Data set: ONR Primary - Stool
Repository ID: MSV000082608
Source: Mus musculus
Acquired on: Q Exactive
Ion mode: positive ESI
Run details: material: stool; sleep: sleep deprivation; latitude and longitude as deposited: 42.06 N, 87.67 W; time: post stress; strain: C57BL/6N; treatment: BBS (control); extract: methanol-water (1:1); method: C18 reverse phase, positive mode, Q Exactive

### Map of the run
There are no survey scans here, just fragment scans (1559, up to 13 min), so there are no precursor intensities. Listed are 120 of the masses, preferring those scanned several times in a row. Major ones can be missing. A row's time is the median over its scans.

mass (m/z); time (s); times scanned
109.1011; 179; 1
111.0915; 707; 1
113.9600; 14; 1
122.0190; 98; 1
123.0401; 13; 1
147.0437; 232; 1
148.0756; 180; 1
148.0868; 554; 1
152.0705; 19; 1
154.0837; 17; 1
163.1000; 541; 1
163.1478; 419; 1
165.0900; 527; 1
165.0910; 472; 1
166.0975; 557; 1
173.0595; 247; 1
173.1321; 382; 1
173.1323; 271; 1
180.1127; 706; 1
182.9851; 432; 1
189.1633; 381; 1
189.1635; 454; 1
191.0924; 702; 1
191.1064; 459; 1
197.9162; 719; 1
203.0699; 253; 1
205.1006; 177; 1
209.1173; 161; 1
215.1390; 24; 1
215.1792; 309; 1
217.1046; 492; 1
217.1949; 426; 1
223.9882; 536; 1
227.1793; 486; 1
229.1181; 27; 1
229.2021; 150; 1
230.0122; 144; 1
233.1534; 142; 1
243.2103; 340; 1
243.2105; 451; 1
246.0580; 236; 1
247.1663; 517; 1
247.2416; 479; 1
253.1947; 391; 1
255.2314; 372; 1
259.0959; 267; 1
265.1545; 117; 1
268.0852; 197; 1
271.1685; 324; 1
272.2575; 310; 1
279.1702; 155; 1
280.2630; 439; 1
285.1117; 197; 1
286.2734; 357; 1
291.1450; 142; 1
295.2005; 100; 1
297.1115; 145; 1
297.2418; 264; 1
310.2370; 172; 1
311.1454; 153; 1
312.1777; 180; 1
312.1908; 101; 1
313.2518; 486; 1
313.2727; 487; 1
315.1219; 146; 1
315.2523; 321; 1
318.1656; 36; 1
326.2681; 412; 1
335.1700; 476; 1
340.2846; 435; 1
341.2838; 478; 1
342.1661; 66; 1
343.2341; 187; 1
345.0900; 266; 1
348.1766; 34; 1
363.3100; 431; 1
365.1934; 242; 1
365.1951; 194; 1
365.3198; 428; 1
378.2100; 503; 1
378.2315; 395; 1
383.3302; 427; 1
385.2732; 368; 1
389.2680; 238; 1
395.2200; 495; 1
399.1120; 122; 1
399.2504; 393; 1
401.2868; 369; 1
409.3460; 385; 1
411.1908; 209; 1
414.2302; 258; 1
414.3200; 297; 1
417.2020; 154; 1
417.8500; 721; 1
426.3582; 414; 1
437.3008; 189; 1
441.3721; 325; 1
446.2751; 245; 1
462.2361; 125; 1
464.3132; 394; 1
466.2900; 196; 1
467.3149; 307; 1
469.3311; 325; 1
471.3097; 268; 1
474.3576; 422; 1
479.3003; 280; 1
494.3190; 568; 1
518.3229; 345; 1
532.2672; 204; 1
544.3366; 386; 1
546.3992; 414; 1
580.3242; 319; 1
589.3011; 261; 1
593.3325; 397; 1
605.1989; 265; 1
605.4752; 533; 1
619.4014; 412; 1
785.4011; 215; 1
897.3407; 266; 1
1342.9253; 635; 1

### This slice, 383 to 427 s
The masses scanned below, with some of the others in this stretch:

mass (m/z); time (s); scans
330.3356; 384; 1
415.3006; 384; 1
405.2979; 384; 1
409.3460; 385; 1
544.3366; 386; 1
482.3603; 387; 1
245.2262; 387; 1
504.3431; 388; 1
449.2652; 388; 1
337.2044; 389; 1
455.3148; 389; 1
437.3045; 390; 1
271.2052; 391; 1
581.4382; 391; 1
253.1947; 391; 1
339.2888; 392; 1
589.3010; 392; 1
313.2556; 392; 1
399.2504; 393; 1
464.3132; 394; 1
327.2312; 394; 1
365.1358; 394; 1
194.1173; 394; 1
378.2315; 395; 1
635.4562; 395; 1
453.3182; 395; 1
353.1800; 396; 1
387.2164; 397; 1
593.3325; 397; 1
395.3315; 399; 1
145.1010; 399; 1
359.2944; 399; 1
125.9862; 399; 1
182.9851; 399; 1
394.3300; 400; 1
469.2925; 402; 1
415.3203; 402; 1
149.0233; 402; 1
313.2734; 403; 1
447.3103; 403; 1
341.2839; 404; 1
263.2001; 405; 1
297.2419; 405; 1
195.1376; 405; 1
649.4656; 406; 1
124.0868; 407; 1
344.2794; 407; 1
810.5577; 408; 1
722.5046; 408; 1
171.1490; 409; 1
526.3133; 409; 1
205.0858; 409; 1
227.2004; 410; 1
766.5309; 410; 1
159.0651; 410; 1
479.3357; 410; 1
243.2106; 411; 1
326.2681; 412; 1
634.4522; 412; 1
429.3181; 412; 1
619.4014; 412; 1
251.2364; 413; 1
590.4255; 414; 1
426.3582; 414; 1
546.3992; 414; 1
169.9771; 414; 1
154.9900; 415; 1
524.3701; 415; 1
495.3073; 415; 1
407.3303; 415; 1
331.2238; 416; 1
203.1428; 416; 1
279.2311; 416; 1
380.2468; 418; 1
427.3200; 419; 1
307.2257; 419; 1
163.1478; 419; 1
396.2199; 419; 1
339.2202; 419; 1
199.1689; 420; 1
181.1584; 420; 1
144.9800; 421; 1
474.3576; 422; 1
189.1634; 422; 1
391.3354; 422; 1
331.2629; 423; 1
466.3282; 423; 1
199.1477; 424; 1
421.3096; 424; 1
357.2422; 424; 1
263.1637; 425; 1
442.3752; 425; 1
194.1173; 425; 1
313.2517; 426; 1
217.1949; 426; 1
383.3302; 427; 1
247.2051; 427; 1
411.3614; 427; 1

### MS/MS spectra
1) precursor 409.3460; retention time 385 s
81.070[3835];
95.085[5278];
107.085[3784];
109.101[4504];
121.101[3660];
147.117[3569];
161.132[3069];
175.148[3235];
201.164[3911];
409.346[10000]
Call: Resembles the [M+H-H2O]+ spectrum of 24-oxocholesterol (LMST01010133) (CC(C)C(=O)CCC(C)C1CCC2C3CC=C4CC(O)CCC4(C)C3CCC12C, m/z 383.3308); the precursor differs by +C2H2. That gives C29H45O+. Most simply C2H2 more (two carbons and a double bond), position undetermined. Treat the relationship as a lead only.
Assigned peaks: m/z 81.070 C6H9+; m/z 95.085 C7H11+; m/z 107.085 C8H11+; m/z 109.101 C8H13+; m/z 121.101 C9H13+; m/z 147.117 C11H15+; m/z 161.132 C12H17+; m/z 175.148 C13H19+; m/z 201.164 C15H21+; m/z 409.346 C29H45O+ precursor

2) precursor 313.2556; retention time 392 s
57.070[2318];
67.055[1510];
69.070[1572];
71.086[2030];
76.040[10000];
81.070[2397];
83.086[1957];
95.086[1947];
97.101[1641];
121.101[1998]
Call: Small ions: 97.101 C7H13+, 95.086 C7H11+, 83.086 C6H11+, 81.070 C6H9+, 76.040 C2H6NO2+, 71.086 C5H11+, 69.070 C5H9+, 67.055 C5H7+, 57.070 C4H9+. No confident formula. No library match.

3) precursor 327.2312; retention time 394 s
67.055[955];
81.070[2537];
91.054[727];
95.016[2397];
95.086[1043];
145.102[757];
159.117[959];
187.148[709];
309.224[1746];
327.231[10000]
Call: Composition C22H31O2+; not identified further.
Candidates, with the chance of each: 3b-Hydroxydesogestrel, C#CC1(O)CCC2C3CCC4=CC(O)CCC4C3C(=C)CC21CC as [M+H]+ 0.07; Medrysone, CC(=O)C1CCC2C3CC(C)C4=CC(=O)CCC4(C)C3C(O)CC12C as [M+H-H2O]+ 0.06; C#CC1(O)CCC2C3CCC4=CC(O)CCC4C3C(C=C)CC21C as [M+H]+ 0.05; Anordiol, C#CC1(O)CC2CCC3C(CCC4(C)C3CCC4(O)C#C)C2(C)C1 as [M+H]+ 0.04; C#CC1OC12CCC1C3CC=C4CC(O)CCC4(C)C3CCC12C as [M+H]+ 0.04; something else 0.74
Assigned peaks: m/z 67.055 C5H7+; m/z 81.070 C6H9+; m/z 91.054 C7H7+; m/z 95.086 C7H11+; m/z 145.102 C11H13+ loss of C11H18O2; m/z 159.117 C12H15+ loss of C10H16O2; m/z 187.148 C14H19+ loss of C8H12O2; m/z 327.231 C22H31O2+ precursor

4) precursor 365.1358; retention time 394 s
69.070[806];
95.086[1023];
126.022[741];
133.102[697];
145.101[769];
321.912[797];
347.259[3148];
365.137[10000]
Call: Best ion formula, uncertain: C20H22NaO5+. This scan alone may not settle the call.

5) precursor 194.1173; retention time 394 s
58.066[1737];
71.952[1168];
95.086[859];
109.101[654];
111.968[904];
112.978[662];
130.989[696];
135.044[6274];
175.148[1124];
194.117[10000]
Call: Ion C11H16NO2+, likely [M]+ of C11H16NO2; structure open.
Candidates for C11H16NO2 [M]+, with the chance of each: (4-carboxyphenyl)methyl-trimethylazanium, C[N+](C)(C)Cc1ccc(C(=O)O)cc1 0.48; (3-carboxyphenyl)methyl-trimethylazanium, C[N+](C)(C)Cc1cccc(C(=O)O)c1 0.03; something else 0.49
Assigned peaks: m/z 58.066 C3H8N+ loss of C8H8O2; m/z 95.086 C7H11+ loss of C4H5NO2; m/z 109.101 C8H13+ loss of C3H3NO2; m/z 135.044 C8H7O2+ loss of C3H9N; m/z 194.117 C11H16NO2+ precursor

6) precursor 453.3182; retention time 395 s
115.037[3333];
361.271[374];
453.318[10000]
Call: Ion C24H46NaO6+, likely [M+Na]+ of C24H46O6; structure open.
Assigned peaks: m/z 115.037 C3H8NaO3+; m/z 361.271 C21H38NaO3+ loss of C3H8O3; m/z 453.318 C24H46NaO6+ precursor

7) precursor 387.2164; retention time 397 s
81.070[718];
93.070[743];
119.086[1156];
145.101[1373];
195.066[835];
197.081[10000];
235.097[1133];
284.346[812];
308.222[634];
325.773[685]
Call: Composition C23H31O5+; not identified further.
Assigned peaks: m/z 81.070 C6H9+; m/z 93.070 C7H9+; m/z 119.086 C9H11+; m/z 145.101 C11H13+; m/z 195.066 C10H11O4+ loss of C13H20O; m/z 197.081 C10H13O4+ loss of C13H18O; m/z 235.097 C13H15O4+ loss of C10H16O

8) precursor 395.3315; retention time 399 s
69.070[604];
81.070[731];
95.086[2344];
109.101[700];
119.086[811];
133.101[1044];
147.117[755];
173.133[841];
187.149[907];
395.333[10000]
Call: Best ion formula, uncertain: C28H43O+. This scan alone may not settle the call.
Candidates, with the chance of each: ergosta-5,7,22,24(28)-tetraen-3beta-ol, C=C(C=CC(C)C1CCC2C3=CC=C4CC(O)CCC4(C)C3CCC21C)C(C)C as [M+H]+ 0.21; C#CC(C)(O)CCC(C)C1CCC2C3CC=C4CC(C)(O)CCC4(C)C3CCC12C as [M+H-H2O]+ 0.05; something else 0.74
Assigned peaks: m/z 69.070 C5H9+; m/z 81.070 C6H9+; m/z 95.086 C7H11+; m/z 109.101 C8H13+; m/z 119.086 C9H11+; m/z 133.101 C10H13+; m/z 147.117 C11H15+; m/z 173.133 C13H17+; m/z 187.149 C14H19+; m/z 395.333 C28H43O+ precursor

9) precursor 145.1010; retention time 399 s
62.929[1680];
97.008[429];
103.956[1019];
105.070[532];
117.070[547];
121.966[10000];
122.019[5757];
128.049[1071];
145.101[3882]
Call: Best ion formula, uncertain: C11H13+. May be an in-source fragment. Much of the strong signal is not assigned to this ion.

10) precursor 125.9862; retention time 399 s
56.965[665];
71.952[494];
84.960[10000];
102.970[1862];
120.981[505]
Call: Probably not a sample metabolite as such: calcium adduct ion, CaC3H4NO2+.

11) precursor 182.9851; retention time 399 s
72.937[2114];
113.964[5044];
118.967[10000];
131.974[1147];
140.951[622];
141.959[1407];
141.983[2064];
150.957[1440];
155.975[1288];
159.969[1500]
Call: Reads as inorganic or metal-containing ion.

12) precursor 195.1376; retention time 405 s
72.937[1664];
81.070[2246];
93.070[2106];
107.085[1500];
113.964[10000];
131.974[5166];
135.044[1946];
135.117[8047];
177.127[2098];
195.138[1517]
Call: Ion C12H19O2+, likely [M+H]+ of C12H18O2; structure open.

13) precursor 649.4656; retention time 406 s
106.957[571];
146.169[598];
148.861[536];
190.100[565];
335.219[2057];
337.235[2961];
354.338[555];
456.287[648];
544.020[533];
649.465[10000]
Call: Best ion formula, uncertain: C38H65O8+. This ion alone may not settle the call.

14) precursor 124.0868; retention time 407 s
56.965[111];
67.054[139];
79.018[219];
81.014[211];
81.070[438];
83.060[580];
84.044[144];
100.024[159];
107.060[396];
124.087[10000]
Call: Composition C6H10N3+; not identified further.

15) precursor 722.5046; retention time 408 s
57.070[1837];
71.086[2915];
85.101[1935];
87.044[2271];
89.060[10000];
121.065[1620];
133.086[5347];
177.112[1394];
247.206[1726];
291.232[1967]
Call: Tentatively CCCCCCCCCc1ccc(OCCOCCOCCOCCOCCOCCOCCOCCOCCOCCOCCO)cc1 or a related isomer (C37H68O12, [M+NH4]+). Class: Phenol ethers.
Candidates for C37H68O12 [M+NH4]+, with the chance of each: CCCCCCCCCc1ccc(OCCOCCOCCOCCOCCOCCOCCOCCOCCOCCOCCO)cc1 0.37; CCCCCCC(C)(C)c1ccc(OCCOCCOCCOCCOCCOCCOCCOCCOCCOCCOCCO)cc1 0.11; CCC(C)CCC(CC)c1ccc(OCCOCCOCCOCCOCCOCCOCCOCCOCCOCCOCCO)cc1 0.06; something else 0.46
Assigned peaks: m/z 57.070 C4H9+; m/z 71.086 C5H11+; m/z 85.101 C6H13+; m/z 87.044 C4H7O2+; m/z 89.060 C4H9O2+; m/z 121.065 C8H9O+; m/z 133.086 C6H13O3+; m/z 177.112 C8H17O4+; m/z 247.206 C17H27O+; m/z 291.232 C19H31O2+

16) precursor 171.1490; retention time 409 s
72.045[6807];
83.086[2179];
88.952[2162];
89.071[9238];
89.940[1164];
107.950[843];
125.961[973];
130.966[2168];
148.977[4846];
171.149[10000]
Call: Ion C9H19N2O+, likely [M+H]+ of C9H18N2O; structure open.
Candidates for C9H18N2O [M+H]+, with the chance of each: 3-Cyclohexyl-1,1-dimethylurea, CN(C)C(=O)NC1CCCCC1 0.24; something else 0.76
Assigned peaks: m/z 72.045 C3H6NO+ loss of C6H13N; m/z 83.086 C6H11+ loss of C3H8N2O; m/z 89.071 C3H9N2O+ loss of C6H10; m/z 171.149 C9H19N2O+ precursor

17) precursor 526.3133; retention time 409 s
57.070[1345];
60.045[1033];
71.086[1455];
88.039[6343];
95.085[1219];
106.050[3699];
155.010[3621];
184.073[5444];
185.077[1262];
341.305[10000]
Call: A weak lead: LPS 18:0, C24H48NO9P, [M+H]+.
Assigned peaks: m/z 57.070 C4H9+; m/z 60.045 C2H6NO+; m/z 71.086 C5H11+; m/z 88.039 C3H6NO2+; m/z 95.085 C7H11+; m/z 106.050 C3H8NO3+; m/z 155.010 C3H8O5P+; m/z 184.073 C5H15NO4P+; m/z 341.305 C21H41O3+ loss of C3H8NO6P

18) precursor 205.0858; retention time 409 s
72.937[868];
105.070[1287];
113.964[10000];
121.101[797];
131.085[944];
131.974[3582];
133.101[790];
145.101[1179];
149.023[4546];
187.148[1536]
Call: Composition C12H13O3+; not identified further. Much of the strong signal is not assigned to this ion.

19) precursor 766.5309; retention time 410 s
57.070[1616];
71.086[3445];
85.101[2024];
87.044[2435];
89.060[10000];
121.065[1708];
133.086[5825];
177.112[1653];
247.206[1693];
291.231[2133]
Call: Tentatively CCCCCCCCCc1ccc(OCCOCCOCCOCCOCCOCCOCCOCCOCCOCCOCCOCCO)cc1 or a related isomer (C39H72O13, [M+NH4]+).
Candidates for C39H72O13 [M+NH4]+, with the chance of each: CCCCCCCCCc1ccc(OCCOCCOCCOCCOCCOCCOCCOCCOCCOCCOCCOCCO)cc1 0.34; CCCCCCC(C)(C)c1ccc(OCCOCCOCCOCCOCCOCCOCCOCCOCCOCCOCCOCCO)cc1 0.10; CCC(C)CCC(CC)c1ccc(OCCOCCOCCOCCOCCOCCOCCOCCOCCOCCOCCOCCO)cc1 0.06; CCCCC(CCCC)c1ccc(OCCOCCOCCOCCOCCOCCOCCOCCOCCOCCOCCOCCO)cc1 0.03; something else 0.47
Assigned peaks: m/z 57.070 C4H9+; m/z 71.086 C5H11+; m/z 85.101 C6H13+; m/z 87.044 C4H7O2+; m/z 89.060 C4H9O2+; m/z 121.065 C8H9O+; m/z 133.086 C6H13O3+; m/z 177.112 C8H17O4+; m/z 247.206 C17H27O+; m/z 291.231 C19H31O2+

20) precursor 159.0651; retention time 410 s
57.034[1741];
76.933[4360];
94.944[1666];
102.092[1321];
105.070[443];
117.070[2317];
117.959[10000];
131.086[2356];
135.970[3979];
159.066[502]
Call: Reads as inorganic or metal-containing ion. This scan alone may not settle the call.

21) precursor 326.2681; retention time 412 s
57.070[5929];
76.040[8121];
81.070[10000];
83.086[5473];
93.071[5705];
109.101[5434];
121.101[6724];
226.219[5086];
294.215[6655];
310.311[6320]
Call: Probably FA 17:1 amide of glycine, C19H35NO3, as [M+H]+.
Assigned peaks: m/z 57.070 C4H9+; m/z 76.040 C2H6NO2+; m/z 81.070 C6H9+; m/z 83.086 C6H11+; m/z 93.071 C7H9+; m/z 109.101 C8H13+; m/z 121.101 C9H13+

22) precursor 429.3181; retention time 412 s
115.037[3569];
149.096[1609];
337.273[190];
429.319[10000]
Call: Ion C22H46NaO6+, likely [M+Na]+ of C22H46O6; structure open.
Assigned peaks: m/z 115.037 C3H8NaO3+; m/z 149.096 C10H13O+; m/z 337.273 C21H37O3+; m/z 429.319 C22H46NaO6+ precursor

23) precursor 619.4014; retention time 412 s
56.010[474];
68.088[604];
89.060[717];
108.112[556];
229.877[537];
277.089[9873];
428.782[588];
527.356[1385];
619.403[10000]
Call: Small ions: 89.060 C4H9O2+. Ranked ion formulas (unconfirmed): C36H59O6S+ 0.48. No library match.

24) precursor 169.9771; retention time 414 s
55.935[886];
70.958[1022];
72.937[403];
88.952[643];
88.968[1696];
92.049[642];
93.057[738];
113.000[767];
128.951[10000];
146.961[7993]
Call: Reads as inorganic or metal-containing ion.

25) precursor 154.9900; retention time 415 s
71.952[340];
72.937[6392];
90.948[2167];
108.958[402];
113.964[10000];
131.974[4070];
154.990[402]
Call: Reads as inorganic or metal-containing ion.

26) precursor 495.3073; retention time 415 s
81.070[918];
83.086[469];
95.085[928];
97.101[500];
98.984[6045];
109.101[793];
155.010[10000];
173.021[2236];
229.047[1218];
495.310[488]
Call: Ion C24H48O8P+, likely [M+H]+ of C24H47O8P; structure open.
Assigned peaks: m/z 81.070 C6H9+; m/z 83.086 C6H11+; m/z 95.085 C7H11+; m/z 97.101 C7H13+; m/z 98.984 H4O4P+; m/z 109.101 C8H13+; m/z 155.010 C3H8O5P+; m/z 173.021 C3H10O6P+; m/z 229.047 C6H14O7P+; m/z 495.310 C24H48O8P+ precursor

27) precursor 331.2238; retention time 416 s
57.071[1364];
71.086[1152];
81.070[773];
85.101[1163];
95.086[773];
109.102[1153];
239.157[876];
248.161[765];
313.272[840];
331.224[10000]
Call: Best ion formula, uncertain: C19H32NaO3+. This ion alone may not settle the call.
Assigned peaks: m/z 57.071 C4H9+; m/z 71.086 C5H11+; m/z 81.070 C6H9+; m/z 85.101 C6H13+; m/z 95.086 C7H11+; m/z 109.102 C8H13+; m/z 331.224 C19H32NaO3+ precursor

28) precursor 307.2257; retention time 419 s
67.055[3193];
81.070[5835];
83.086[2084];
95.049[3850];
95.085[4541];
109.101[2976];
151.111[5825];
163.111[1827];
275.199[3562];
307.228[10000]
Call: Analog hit: FA 18:2;O | [M+H-H2O]+ | delta +27.9949 | +CO. Ion formula C19H31O3+. The formula is firmer than the structure.
Assigned peaks: m/z 67.055 C5H7+; m/z 81.070 C6H9+; m/z 83.086 C6H11+; m/z 95.049 C6H7O+; m/z 95.085 C7H11+; m/z 109.101 C8H13+ loss of C11H18O3; m/z 151.111 C10H15O+ loss of C9H16O2; m/z 163.111 C11H15O+ loss of C8H16O2; m/z 307.228 C19H31O3+ precursor

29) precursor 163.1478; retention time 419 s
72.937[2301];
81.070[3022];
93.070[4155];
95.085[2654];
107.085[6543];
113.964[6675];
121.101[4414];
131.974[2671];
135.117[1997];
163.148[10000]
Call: Composition C12H19+; not identified further. May be an in-source fragment.
Assigned peaks: m/z 81.070 C6H9+ loss of C6H10; m/z 93.070 C7H9+ loss of C5H10; m/z 95.085 C7H11+ loss of C5H8; m/z 107.085 C8H11+ loss of C4H8; m/z 121.101 C9H13+ loss of C3H6; m/z 135.117 C10H15+ loss of C2H4; m/z 163.148 C12H19+ precursor

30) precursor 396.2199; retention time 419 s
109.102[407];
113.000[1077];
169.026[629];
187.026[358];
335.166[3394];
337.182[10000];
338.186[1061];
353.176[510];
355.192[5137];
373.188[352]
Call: Ranked ion formulas (unconfirmed): C21H34NO4S+ 0.72. Top candidate: [M+H]+ of C21H33NO4S. Assuming C21H34NO4S+: peaks explained: 355.192 C19H31O4S+, 353.176 C19H29O4S+, 337.182 C19H29O3S+, 335.166 C19H27O3S+, 109.102 C8H13+. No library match.

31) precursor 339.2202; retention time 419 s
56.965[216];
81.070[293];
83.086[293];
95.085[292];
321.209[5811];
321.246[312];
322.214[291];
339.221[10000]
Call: Mass differences fit H2O to 321.209. Ranked ion formulas (unconfirmed): C17H31N4OS+ 0.51. Top candidate: [M+H]+ of C17H30N4OS. Assuming C17H31N4OS+: fragments: 321.209 C17H29N4S+, 95.085 C7H11+, 83.086 C6H11+, 81.070 C6H9+. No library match.

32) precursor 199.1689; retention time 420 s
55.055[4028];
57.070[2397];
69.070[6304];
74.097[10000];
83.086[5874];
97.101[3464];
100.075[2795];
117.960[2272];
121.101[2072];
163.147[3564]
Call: Composition C12H23O2+; not identified further.
Assigned peaks: m/z 55.055 C4H7+ loss of C8H16O2; m/z 57.070 C4H9+ loss of C8H14O2; m/z 69.070 C5H9+ loss of C7H14O2; m/z 83.086 C6H11+ loss of C6H12O2; m/z 97.101 C7H13+ loss of C5H10O2; m/z 121.101 C9H13+; m/z 163.147 C12H19+ loss of 2 H2O

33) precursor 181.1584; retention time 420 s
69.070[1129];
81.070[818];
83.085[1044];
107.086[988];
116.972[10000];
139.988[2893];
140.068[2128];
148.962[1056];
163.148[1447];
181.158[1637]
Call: Composition C12H21O+; not identified further. This scan alone may not settle the call. Much of the strong signal is not assigned to this ion.

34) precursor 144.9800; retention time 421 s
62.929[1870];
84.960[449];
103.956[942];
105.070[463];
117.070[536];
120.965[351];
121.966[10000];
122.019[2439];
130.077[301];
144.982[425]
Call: Reads as inorganic or metal-containing ion.

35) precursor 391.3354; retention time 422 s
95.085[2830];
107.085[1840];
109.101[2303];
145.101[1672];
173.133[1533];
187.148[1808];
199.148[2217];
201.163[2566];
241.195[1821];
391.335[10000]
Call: Best ion formula, uncertain: C29H43+.
Assigned peaks: m/z 95.085 C7H11+; m/z 107.085 C8H11+; m/z 109.101 C8H13+; m/z 145.101 C11H13+; m/z 173.133 C13H17+; m/z 187.148 C14H19+; m/z 199.148 C15H19+ loss of C14H24; m/z 201.163 C15H21+ loss of C14H22; m/z 241.195 C18H25+ loss of C11H18; m/z 391.335 C29H43+ precursor

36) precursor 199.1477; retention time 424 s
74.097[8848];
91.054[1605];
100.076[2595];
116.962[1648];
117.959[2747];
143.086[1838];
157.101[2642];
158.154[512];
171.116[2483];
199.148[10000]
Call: Best ion formula, uncertain: C15H19+.

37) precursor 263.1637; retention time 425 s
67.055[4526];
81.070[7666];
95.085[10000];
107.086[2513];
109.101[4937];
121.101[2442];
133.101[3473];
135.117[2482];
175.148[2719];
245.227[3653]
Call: Ion C16H23O3+, likely [M+H]+ of C16H22O3; structure open. This scan alone may not settle the call.
Assigned peaks: m/z 67.055 C5H7+ loss of C11H16O3; m/z 81.070 C6H9+ loss of C10H14O3; m/z 95.085 C7H11+ loss of C9H12O3; m/z 107.086 C8H11+ loss of C8H12O3; m/z 109.101 C8H13+ loss of C8H10O3; m/z 121.101 C9H13+ loss of C7H10O3; m/z 133.101 C10H13+ loss of C6H10O3; m/z 135.117 C10H15+ loss of C6H8O3; m/z 175.148 C13H19+ loss of C3H4O3

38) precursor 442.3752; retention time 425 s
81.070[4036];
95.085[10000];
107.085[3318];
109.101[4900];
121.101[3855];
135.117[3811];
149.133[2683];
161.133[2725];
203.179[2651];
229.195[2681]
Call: Composition C30H49O2+; not identified further. Class: Prenol lipids. What was isolated is the M+1 isotope of that ion.

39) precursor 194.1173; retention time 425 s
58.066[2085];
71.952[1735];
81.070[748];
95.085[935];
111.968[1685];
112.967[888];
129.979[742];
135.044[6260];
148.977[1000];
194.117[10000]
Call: Ion C11H16NO2+, likely [M]+ of C11H16NO2; structure open.
Candidates for C11H16NO2 [M]+, with the chance of each: (4-carboxyphenyl)methyl-trimethylazanium, C[N+](C)(C)Cc1ccc(C(=O)O)cc1 0.53; something else 0.47
Assigned peaks: m/z 58.066 C3H8N+ loss of C8H8O2; m/z 81.070 C6H9+ loss of C5H7NO2; m/z 95.085 C7H11+ loss of C4H5NO2; m/z 135.044 C8H7O2+ loss of C3H9N; m/z 194.117 C11H16NO2+ precursor

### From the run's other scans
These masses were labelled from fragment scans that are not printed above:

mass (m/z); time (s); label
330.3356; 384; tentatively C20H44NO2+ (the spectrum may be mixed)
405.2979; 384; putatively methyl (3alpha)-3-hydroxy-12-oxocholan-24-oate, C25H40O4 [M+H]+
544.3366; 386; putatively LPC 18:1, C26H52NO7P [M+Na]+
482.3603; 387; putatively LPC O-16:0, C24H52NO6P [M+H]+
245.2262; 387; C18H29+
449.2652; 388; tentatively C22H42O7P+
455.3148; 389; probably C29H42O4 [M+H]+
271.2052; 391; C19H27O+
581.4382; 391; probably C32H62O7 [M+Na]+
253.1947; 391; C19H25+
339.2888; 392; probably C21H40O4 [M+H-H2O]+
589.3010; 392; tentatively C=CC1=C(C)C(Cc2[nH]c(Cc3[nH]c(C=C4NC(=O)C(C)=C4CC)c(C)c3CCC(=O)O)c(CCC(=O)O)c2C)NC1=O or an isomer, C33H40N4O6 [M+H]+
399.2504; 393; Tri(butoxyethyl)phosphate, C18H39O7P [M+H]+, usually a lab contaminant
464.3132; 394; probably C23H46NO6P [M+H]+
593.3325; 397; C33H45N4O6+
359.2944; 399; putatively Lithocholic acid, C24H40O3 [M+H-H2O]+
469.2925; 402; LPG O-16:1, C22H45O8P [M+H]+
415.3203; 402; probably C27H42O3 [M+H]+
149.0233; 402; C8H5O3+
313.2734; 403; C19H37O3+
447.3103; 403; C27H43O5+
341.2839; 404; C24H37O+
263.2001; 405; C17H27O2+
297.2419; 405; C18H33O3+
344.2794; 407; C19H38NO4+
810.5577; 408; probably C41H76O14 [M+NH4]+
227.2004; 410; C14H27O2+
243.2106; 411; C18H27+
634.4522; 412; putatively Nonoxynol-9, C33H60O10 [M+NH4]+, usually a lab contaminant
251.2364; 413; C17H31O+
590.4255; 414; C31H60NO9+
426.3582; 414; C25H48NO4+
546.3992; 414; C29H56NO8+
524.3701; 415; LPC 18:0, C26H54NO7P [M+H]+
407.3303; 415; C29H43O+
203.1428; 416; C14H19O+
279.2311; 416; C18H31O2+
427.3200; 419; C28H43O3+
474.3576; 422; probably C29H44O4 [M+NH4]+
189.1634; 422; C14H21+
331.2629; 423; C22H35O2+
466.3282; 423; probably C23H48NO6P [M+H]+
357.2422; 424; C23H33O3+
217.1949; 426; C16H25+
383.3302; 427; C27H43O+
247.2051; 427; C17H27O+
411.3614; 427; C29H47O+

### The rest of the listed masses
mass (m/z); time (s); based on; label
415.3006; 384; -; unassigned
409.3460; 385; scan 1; C29H45O+
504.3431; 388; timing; probably [M+Na]+ of the molecule that gives 482.3603 (putatively LPC O-16:0)
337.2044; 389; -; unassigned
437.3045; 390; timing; probably [M+H-H2O]+ of the molecule that gives 455.3148 (C29H42O4)
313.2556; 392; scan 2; unassigned
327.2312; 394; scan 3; C22H31O2+
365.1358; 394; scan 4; tentatively C20H22NaO5+
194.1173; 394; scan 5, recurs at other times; probably C11H16NO2 [M]+ (perhaps background, or a peak's tail)
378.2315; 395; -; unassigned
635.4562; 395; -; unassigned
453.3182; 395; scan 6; probably C24H46O6 [M+Na]+
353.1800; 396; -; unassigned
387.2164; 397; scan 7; C23H31O5+
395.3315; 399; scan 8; tentatively C28H43O+
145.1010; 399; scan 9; tentatively C11H13+ (the spectrum may be mixed)
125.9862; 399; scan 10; probably a calcium adduct ion
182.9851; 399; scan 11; probably an inorganic or metal-containing ion
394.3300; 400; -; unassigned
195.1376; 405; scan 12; probably C12H18O2 [M+H]+
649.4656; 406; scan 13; tentatively C38H65O8+
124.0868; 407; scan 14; probably C6H10N3+
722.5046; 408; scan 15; tentatively CCCCCCCCCc1ccc(OCCOCCOCCOCCOCCOCCOCCOCCOCCOCCOCCO)cc1 or an isomer, C37H68O12 [M+NH4]+, usually a lab contaminant
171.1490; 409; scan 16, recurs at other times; probably C9H18N2O [M+H]+ (perhaps background, or a peak's tail)
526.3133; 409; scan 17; tentatively LPS 18:0, C24H48NO9P [M+H]+
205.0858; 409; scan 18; probably C12H13O3+ (the spectrum may be mixed)
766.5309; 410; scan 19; tentatively CCCCCCCCCc1ccc(OCCOCCOCCOCCOCCOCCOCCOCCOCCOCCOCCOCCO)cc1 or an isomer, C39H72O13 [M+NH4]+, usually a lab contaminant
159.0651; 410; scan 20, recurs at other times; probably an inorganic or metal-containing ion (perhaps background, or a peak's tail)
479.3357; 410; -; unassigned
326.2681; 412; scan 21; likely FA 17:1 amide of glycine, C19H35NO3 [M+H]+
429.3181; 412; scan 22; probably C22H46O6 [M+Na]+
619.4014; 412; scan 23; unassigned
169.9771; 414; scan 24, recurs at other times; probably an inorganic or metal-containing ion (perhaps background, or a peak's tail)
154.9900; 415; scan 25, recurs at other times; probably an inorganic or metal-containing ion (perhaps background, or a peak's tail)
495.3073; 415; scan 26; probably C24H47O8P [M+H]+
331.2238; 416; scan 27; tentatively C19H32NaO3+
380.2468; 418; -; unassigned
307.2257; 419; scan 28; C19H31O3+
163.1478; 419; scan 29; C12H19+
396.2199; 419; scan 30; unassigned
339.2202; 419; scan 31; unassigned
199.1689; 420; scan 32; C12H23O2+
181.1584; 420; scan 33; probably C12H21O+ (the spectrum may be mixed)
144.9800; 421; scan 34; probably an inorganic or metal-containing ion
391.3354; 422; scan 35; tentatively C29H43+
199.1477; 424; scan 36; tentatively C15H19+
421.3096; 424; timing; probably [M+H-2H2O]+ of the molecule that gives 474.3576 (C29H44O4)
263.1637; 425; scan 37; probably C16H22O3 [M+H]+
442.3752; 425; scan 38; perhaps an isotope peak of C30H49O2+
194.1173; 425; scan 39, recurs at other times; probably C11H16NO2 [M]+ (perhaps background, or a peak's tail)
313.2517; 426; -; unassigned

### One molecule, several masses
- At 387 s, 2 masses probably come from one molecule, putatively LPC O-16:0 (C24H52NO6P): 482.3603 [M+H]+ and 504.3431 [M+Na]+.
- At 389 s, 2 masses probably come from one molecule, C29H42O4: 455.3148 [M+H]+ and 437.3045 [M+H-H2O]+.
- At 422 s, 2 masses probably come from one molecule, C29H44O4: 474.3576 [M+NH4]+ and 421.3096 [M+H-2H2O]+.